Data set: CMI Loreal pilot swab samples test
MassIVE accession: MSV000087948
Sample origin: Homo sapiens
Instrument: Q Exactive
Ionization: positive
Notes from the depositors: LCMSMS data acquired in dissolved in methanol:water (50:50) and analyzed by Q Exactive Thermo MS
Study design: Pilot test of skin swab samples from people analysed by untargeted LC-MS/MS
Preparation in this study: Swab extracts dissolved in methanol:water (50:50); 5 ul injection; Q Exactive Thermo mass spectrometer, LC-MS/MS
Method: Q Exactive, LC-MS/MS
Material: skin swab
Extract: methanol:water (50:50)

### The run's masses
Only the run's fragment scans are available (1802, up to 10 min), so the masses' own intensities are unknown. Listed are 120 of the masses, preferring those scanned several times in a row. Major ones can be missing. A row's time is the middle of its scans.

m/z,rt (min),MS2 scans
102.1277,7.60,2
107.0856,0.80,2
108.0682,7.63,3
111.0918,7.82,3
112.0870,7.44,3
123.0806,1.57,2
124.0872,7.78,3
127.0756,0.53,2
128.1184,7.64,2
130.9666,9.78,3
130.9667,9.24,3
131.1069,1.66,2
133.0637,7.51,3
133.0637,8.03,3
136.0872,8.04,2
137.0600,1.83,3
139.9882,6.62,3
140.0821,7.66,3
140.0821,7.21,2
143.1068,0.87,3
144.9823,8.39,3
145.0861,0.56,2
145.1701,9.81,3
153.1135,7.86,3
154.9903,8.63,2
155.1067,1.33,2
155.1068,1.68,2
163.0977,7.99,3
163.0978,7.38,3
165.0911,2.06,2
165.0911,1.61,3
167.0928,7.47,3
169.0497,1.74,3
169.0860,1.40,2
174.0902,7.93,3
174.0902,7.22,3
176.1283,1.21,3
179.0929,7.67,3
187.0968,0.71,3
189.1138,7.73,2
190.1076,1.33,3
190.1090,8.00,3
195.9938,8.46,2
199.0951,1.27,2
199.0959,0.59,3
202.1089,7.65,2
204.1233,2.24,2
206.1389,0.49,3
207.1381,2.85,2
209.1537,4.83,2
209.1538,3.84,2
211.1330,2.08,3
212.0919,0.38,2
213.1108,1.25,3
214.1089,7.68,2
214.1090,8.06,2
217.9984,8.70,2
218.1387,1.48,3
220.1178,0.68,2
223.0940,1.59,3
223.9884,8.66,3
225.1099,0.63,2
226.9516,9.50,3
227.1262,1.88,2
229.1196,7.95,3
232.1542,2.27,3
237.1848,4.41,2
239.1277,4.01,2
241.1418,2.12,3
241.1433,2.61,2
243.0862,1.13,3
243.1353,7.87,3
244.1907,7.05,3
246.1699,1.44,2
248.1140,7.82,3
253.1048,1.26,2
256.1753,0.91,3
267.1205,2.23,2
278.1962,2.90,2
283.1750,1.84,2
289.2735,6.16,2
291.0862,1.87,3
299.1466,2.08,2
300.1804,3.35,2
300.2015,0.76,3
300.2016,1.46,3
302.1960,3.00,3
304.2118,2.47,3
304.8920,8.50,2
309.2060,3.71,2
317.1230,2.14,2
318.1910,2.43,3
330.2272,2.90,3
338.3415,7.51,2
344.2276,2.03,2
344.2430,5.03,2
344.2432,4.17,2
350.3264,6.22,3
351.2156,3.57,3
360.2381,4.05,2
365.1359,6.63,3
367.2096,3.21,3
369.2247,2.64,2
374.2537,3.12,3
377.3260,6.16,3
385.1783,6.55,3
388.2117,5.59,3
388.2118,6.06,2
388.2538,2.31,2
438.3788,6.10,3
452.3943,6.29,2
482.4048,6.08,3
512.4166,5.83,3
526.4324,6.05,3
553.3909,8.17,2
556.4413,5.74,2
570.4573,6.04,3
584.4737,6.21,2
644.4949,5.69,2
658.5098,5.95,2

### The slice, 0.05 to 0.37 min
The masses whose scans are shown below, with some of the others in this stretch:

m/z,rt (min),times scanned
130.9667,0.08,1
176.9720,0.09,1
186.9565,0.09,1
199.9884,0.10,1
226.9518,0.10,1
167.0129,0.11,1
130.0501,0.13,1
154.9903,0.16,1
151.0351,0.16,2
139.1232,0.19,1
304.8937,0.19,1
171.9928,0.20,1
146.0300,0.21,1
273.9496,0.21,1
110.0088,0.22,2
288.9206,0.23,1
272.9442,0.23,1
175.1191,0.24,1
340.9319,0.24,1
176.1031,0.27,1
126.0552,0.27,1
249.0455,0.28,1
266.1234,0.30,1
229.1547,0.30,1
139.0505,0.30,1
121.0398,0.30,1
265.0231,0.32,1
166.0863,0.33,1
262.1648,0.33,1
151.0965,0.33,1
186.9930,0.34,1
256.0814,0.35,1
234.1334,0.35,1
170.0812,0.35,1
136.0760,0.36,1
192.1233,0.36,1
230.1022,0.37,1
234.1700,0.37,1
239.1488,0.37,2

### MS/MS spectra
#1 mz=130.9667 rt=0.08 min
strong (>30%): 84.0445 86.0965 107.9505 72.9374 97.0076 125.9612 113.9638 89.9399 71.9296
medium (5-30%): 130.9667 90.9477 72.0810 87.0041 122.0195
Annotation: Reads as iron adduct ion (FeC2H5NO2+). (p = 0.97)

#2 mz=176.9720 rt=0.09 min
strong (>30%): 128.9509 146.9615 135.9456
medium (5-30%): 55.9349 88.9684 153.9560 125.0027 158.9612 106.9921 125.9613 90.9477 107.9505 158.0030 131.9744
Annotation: Reads as inorganic or metal-containing ion. (p = 0.80)

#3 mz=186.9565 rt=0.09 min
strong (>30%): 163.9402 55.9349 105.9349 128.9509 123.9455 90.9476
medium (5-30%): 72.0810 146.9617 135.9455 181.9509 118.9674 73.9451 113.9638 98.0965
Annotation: Reads as inorganic or metal-containing ion. (p = 0.80)

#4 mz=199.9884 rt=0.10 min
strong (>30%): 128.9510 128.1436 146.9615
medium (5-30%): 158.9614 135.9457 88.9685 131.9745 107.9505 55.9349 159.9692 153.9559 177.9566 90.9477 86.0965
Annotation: Reads as inorganic or metal-containing ion. (p = 0.80)

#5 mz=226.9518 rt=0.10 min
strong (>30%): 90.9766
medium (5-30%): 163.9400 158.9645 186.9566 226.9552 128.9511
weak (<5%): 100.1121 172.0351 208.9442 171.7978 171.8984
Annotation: Reads as salt cluster ion. (p = 0.80)

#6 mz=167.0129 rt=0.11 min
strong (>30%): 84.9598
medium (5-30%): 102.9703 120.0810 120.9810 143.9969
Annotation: Reads as calcium adduct ion (CaC5H7N2O2+). (p = 0.86)

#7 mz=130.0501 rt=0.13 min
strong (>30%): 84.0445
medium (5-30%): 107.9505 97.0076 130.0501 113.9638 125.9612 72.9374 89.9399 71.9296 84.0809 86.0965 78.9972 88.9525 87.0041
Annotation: Ion C5H8NO3+, likely [M+H]+ of C5H7NO3; structure open. Much of the strong signal is not assigned to this ion.

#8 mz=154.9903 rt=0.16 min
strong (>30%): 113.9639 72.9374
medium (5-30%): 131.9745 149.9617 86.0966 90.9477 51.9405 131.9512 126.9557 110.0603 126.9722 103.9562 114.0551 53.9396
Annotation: Reads as inorganic or metal-containing ion. (p = 0.80)

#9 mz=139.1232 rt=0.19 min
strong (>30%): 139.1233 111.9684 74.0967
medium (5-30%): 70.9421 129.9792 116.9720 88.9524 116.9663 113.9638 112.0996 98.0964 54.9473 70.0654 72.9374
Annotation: Ion formula probably C8H15N2+. This spectrum alone may not be enough to confirm it. Much of the strong signal is not assigned to this ion.

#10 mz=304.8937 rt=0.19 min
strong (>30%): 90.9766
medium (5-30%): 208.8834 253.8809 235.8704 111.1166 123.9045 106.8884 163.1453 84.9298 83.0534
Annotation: Reads as inorganic or metal-containing ion. (p = 0.80)

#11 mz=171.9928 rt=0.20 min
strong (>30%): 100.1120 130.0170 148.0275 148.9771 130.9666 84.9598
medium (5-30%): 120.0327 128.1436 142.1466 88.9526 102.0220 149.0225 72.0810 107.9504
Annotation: Formula: undetermined. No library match.

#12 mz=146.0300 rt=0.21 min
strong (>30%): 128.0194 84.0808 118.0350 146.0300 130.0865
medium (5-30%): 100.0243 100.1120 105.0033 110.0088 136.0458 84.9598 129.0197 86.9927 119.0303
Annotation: Reads as magnesium adduct ion (MgC3H8NO4+). (p = 0.67)

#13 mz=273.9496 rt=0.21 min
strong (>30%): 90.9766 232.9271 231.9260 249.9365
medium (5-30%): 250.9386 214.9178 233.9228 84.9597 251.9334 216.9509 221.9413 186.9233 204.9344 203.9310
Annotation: Reads as inorganic or metal-containing ion. (p = 0.80)

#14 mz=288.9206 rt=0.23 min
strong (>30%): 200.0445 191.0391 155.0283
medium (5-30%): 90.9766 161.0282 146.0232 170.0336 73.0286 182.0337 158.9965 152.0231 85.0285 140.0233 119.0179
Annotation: Fragments with one fitting formula: 85.0285 C4H5O2+, 73.0286 C3H5O2+. Formula: undetermined. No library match.

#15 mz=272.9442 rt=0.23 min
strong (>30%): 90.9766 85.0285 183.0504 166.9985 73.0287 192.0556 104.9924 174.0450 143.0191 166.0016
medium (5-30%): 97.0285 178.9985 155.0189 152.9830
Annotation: Formula: undetermined. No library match.

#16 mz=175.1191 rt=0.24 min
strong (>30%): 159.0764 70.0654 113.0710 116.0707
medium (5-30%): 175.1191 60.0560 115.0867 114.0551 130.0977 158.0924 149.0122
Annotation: Likely Arginine, NC(N)=NCCCC(N)C(=O)O (C6H14N4O2, [M+H]+). (p = 0.88). Likely class: Carboxylic acids and derivatives.
Annotated peaks: m/z 70.0654 C4H8N+ | m/z 113.0710 C5H9N2O+ loss of CH6N2O | m/z 114.0551 C5H8NO2+ loss of CH7N3 | m/z 115.0867 C5H11N2O+ loss of CH4N2O | m/z 116.0707 C5H10NO2+ (*CCCC(N)C(=O)O) | m/z 130.0977 C5H12N3O+ loss of CH3NO | m/z 158.0924 C6H12N3O2+ loss of NH3 | m/z 175.1191 precursor
Structure candidates for C6H14N4O2 [M+H]+, most likely first: Arginine, NC(N)=NCCCC(N)C(=O)O: 0.88 | something else: 0.12

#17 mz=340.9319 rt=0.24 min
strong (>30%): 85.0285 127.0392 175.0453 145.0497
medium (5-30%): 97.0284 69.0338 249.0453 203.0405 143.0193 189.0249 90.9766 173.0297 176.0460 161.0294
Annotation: Fragments with one fitting formula: 127.0392 C6H7O3+, 97.0284 C5H5O2+, 85.0285 C4H5O2+, 69.0338 C4H5O+. Formula: undetermined. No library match.

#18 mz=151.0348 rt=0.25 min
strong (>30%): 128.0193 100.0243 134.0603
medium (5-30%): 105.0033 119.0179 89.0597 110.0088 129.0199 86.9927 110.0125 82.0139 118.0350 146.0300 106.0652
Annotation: Reads as magnesium adduct ion (MgC5H7N2O2+). (p = 0.79)

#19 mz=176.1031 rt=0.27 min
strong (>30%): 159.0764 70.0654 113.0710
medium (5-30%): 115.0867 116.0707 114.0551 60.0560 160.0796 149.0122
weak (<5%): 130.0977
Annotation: [M+H]+ of Citrulline (C6H13N3O3); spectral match. C(=O)(O)C(N)CCCNC(N)=O No standard was run, so an isomer is possible. Class: Organic acids and derivatives / Carboxylic acids and derivatives.
Annotated peaks: m/z 70.0654 C4H8N+ | m/z 113.0710 C5H9N2O+ loss of CH5NO2 | m/z 114.0551 C5H8NO2+ loss of CH6N2O | m/z 115.0867 C5H11N2O+ loss of CH3NO2 | m/z 116.0707 C5H10NO2+ (*CCCC(N)C(=O)O) | m/z 130.0977 C5H12N3O+ loss of CH2O2 | m/z 159.0764 C6H11N2O3+ loss of NH3

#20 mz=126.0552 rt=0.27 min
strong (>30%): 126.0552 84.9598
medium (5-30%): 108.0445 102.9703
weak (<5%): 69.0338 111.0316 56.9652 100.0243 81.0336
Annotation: Composition C6H8NO2+; not identified further. This scan alone may not settle the call.

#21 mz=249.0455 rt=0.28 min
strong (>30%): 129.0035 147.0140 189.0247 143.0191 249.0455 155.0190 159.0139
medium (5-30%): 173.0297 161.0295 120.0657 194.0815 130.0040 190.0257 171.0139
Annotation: Precursor loses C2H4O2 to 189.0247. Formula: undetermined. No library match.

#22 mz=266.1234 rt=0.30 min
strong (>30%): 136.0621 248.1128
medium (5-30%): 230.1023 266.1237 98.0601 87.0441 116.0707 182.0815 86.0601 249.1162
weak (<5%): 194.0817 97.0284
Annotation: Ion C10H20NO7+, likely [M+H]+ of C10H19NO7; structure open. (p = 0.83).
Annotated peaks: m/z 86.0601 C4H8NO+ | m/z 87.0441 C4H7O2+ | m/z 97.0284 C5H5O2+ | m/z 98.0601 C5H8NO+ | m/z 116.0707 C5H10NO2+ | m/z 182.0815 C9H12NO3+ | m/z 194.0817 C10H12NO3+ | m/z 230.1023 C10H16NO5+ loss of 2 H2O | m/z 248.1128 C10H18NO6+ loss of H2O | m/z 266.1237 precursor
Structure candidates for C10H19NO7 [M+H]+, most likely first: 1-[(3-carboxypropyl)amino]-1-deoxy-fructofuranose, O=C(O)CCCNCC1(O)OC(CO)C(O)C1O: 0.18 | O=C(O)CCCNCC1(O)OCC(O)C(O)C1O: 0.07 | O=CC(NCCCC(=O)O)C(O)C(O)C(O)CO (in silico): 0.04 | O=C(O)CCCNC1C(O)OC(CO)C(O)C1O: 0.04 | something else: 0.67

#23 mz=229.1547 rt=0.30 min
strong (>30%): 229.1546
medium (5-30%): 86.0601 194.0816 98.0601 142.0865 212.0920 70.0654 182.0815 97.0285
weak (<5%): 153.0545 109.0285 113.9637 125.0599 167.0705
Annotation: Ion formula probably C11H21N2O3+. (p = 0.59).
Annotated peaks: m/z 70.0654 C4H8N+ | m/z 86.0601 C4H8NO+ | m/z 97.0285 C5H5O2+ | m/z 98.0601 C5H8NO+ | m/z 109.0285 C6H5O2+ | m/z 125.0599 C7H9O2+ | m/z 142.0865 C7H12NO2+ loss of C4H9NO | m/z 229.1546 precursor

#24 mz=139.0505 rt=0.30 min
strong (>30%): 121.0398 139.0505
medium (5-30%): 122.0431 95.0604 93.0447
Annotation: Likely Urocanic acid, O=C(O)C=Cc1cnc[nH]1 (C6H6N2O2, [M+H]+). (p = 0.79). Likely class: Azoles.
Annotated peaks: m/z 93.0447 C5H5N2+ loss of CH2O2 | m/z 95.0604 C5H7N2+ loss of CO2 | m/z 121.0398 C6H5N2O+ loss of H2O | m/z 139.0505 precursor
Structure candidates for C6H6N2O2 [M+H]+, most likely first: Urocanic acid, O=C(O)C=Cc1cnc[nH]1: 0.79 | something else: 0.21

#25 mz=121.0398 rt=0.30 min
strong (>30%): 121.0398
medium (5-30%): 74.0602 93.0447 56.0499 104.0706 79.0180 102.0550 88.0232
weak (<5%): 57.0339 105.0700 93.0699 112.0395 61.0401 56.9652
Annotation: Ion formula probably C6H5N2O+.

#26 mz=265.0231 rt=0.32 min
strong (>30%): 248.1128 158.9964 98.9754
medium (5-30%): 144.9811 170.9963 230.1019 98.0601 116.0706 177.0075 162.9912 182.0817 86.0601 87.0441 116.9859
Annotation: Reads as calcium adduct ion (CaC7H13O8+). (p = 0.52)

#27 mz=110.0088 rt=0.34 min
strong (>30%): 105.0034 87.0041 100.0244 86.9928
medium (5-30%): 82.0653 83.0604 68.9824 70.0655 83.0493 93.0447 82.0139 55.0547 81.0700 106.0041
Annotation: Reads as magnesium adduct ion (MgC3H4NO2+). (p = 0.79)

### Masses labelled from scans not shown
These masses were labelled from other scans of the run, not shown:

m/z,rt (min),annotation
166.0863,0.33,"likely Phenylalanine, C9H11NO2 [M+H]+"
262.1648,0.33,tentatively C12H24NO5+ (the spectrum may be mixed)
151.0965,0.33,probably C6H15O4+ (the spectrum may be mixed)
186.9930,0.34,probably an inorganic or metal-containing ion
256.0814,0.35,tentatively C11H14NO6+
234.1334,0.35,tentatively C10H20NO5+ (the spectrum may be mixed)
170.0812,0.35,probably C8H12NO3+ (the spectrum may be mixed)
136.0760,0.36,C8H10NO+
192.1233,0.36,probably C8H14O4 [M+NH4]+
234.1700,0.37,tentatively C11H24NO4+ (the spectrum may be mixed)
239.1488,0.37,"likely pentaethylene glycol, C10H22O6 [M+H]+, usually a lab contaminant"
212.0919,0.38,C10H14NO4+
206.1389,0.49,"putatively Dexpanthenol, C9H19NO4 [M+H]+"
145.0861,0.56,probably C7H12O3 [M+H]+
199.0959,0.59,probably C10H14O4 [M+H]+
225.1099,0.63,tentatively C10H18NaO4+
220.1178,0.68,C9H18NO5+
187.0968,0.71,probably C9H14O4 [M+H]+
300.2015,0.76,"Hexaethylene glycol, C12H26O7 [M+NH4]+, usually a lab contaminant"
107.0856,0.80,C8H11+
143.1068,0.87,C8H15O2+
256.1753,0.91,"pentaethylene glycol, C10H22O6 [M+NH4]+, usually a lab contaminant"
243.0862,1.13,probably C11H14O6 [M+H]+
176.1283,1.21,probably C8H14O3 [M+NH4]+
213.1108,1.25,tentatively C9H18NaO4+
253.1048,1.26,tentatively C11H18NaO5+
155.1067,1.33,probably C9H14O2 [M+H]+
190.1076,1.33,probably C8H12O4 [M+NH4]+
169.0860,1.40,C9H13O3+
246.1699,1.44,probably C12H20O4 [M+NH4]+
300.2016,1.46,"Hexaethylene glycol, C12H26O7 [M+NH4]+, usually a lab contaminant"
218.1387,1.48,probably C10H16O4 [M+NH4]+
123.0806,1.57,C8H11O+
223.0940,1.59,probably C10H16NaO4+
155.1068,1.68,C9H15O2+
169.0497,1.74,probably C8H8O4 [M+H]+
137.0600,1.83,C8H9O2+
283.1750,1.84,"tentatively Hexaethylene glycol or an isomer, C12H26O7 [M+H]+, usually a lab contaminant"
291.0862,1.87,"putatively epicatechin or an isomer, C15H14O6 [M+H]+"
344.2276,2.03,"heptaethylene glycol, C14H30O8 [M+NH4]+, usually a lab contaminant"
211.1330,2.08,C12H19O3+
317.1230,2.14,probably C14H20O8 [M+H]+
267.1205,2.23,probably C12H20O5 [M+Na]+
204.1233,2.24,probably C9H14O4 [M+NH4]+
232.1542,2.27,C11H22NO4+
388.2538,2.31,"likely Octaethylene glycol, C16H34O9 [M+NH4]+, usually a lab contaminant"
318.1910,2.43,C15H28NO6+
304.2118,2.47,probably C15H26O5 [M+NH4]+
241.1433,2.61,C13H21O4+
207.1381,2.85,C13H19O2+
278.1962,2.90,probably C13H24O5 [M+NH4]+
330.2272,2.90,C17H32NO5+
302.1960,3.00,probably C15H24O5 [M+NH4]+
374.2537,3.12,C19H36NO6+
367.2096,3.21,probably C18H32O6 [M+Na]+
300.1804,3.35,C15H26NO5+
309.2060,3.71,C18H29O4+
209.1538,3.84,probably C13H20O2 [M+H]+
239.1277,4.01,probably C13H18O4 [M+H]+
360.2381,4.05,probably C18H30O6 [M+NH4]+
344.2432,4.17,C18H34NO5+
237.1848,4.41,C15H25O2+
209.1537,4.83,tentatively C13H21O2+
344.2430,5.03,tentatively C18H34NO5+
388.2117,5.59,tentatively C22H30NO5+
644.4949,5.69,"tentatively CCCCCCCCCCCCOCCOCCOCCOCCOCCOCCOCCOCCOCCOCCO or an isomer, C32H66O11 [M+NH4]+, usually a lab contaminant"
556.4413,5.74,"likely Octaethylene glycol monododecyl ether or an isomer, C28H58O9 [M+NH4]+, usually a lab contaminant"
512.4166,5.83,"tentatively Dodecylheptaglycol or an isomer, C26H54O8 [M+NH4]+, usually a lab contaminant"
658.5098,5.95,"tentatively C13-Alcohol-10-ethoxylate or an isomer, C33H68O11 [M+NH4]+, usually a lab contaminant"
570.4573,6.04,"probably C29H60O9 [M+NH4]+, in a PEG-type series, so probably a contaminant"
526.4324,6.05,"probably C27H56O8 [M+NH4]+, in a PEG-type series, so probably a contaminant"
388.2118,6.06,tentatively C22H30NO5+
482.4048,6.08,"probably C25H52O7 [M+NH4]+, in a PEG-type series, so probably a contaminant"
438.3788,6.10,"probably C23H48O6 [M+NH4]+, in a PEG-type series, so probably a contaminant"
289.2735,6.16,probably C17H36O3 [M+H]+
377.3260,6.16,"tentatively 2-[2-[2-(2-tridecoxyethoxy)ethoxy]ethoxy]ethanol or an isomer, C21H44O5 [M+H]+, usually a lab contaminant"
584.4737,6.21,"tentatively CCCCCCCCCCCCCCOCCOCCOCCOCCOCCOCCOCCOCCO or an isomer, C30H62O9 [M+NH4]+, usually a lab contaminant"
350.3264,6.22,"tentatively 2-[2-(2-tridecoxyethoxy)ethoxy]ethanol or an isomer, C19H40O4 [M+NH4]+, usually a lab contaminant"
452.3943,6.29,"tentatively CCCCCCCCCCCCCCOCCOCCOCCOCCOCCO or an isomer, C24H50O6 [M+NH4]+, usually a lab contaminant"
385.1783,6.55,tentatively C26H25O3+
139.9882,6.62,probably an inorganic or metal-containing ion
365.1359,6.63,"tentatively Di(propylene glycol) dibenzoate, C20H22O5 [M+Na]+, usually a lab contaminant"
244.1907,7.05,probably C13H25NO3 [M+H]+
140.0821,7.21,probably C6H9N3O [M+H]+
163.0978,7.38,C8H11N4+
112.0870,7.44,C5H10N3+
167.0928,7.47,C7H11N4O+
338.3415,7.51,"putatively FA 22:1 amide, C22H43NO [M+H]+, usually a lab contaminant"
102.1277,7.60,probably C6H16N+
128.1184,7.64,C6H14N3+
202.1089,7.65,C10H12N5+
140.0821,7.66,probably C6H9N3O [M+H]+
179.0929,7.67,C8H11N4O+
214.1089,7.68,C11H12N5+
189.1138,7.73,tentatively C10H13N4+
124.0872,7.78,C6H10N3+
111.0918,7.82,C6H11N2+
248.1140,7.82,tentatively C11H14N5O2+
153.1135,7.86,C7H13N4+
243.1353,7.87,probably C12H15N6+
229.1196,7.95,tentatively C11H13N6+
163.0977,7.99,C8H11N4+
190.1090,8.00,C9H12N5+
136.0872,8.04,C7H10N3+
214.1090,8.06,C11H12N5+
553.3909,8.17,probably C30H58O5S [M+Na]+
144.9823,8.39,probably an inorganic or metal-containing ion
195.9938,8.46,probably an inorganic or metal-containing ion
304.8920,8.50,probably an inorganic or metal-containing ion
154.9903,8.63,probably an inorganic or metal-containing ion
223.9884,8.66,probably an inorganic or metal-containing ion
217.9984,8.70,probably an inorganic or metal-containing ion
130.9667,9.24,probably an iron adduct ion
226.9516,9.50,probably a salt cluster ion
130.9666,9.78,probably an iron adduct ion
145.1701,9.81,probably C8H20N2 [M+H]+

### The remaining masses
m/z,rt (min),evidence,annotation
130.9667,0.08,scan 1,probably an iron adduct ion
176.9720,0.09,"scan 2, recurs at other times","probably an inorganic or metal-containing ion (perhaps background, or a peak's tail)"
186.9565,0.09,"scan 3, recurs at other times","probably an inorganic or metal-containing ion (perhaps background, or a peak's tail)"
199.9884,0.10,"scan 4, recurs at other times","probably an inorganic or metal-containing ion (perhaps background, or a peak's tail)"
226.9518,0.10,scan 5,probably a salt cluster ion
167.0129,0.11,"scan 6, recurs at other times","probably a calcium adduct ion (perhaps background, or a peak's tail)"
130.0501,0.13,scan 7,probably C5H7NO3 [M+H]+ (the spectrum may be mixed)
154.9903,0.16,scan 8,probably an inorganic or metal-containing ion
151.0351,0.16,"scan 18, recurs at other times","probably a magnesium adduct ion (perhaps background, or a peak's tail)"
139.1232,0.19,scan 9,tentatively C8H15N2+ (the spectrum may be mixed)
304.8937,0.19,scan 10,probably an inorganic or metal-containing ion
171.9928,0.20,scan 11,unknown
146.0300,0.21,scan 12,probably a magnesium adduct ion
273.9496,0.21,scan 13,probably an inorganic or metal-containing ion
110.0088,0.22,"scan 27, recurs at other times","probably a magnesium adduct ion (perhaps background, or a peak's tail)"
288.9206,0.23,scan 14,unknown
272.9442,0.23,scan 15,unknown
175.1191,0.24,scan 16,"likely Arginine, C6H14N4O2 [M+H]+"
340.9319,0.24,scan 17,unknown
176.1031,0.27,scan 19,"putatively Citrulline, C6H13N3O3 [M+H]+"
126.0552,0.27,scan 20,probably C6H8NO2+
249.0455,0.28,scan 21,unknown
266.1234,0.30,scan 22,probably C10H19NO7 [M+H]+
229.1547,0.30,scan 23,tentatively C11H21N2O3+
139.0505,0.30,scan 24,"likely Urocanic acid, C6H6N2O2 [M+H]+"
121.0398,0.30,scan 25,tentatively C6H5N2O+
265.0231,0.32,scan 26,probably a calcium adduct ion
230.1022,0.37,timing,probably [M+H-2H2O]+ of the molecule that gives 266.1234 (C10H19NO7)
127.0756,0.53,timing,probably [M+H-H2O]+ of the molecule that gives 145.0861 (C7H12O3)
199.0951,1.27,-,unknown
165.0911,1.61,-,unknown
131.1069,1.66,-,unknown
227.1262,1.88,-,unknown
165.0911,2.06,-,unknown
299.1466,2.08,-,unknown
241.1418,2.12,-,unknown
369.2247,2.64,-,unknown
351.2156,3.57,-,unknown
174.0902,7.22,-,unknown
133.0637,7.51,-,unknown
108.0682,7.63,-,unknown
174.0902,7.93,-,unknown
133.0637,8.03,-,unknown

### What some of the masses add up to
- At 0.30 min, 2 masses probably come from one molecule, C10H19NO7: 266.1234 [M+H]+ and 230.1022 [M+H-2H2O]+.
- At 0.56 min, 2 masses probably come from one molecule, C7H12O3: 145.0861 [M+H]+ and 127.0756 [M+H-H2O]+.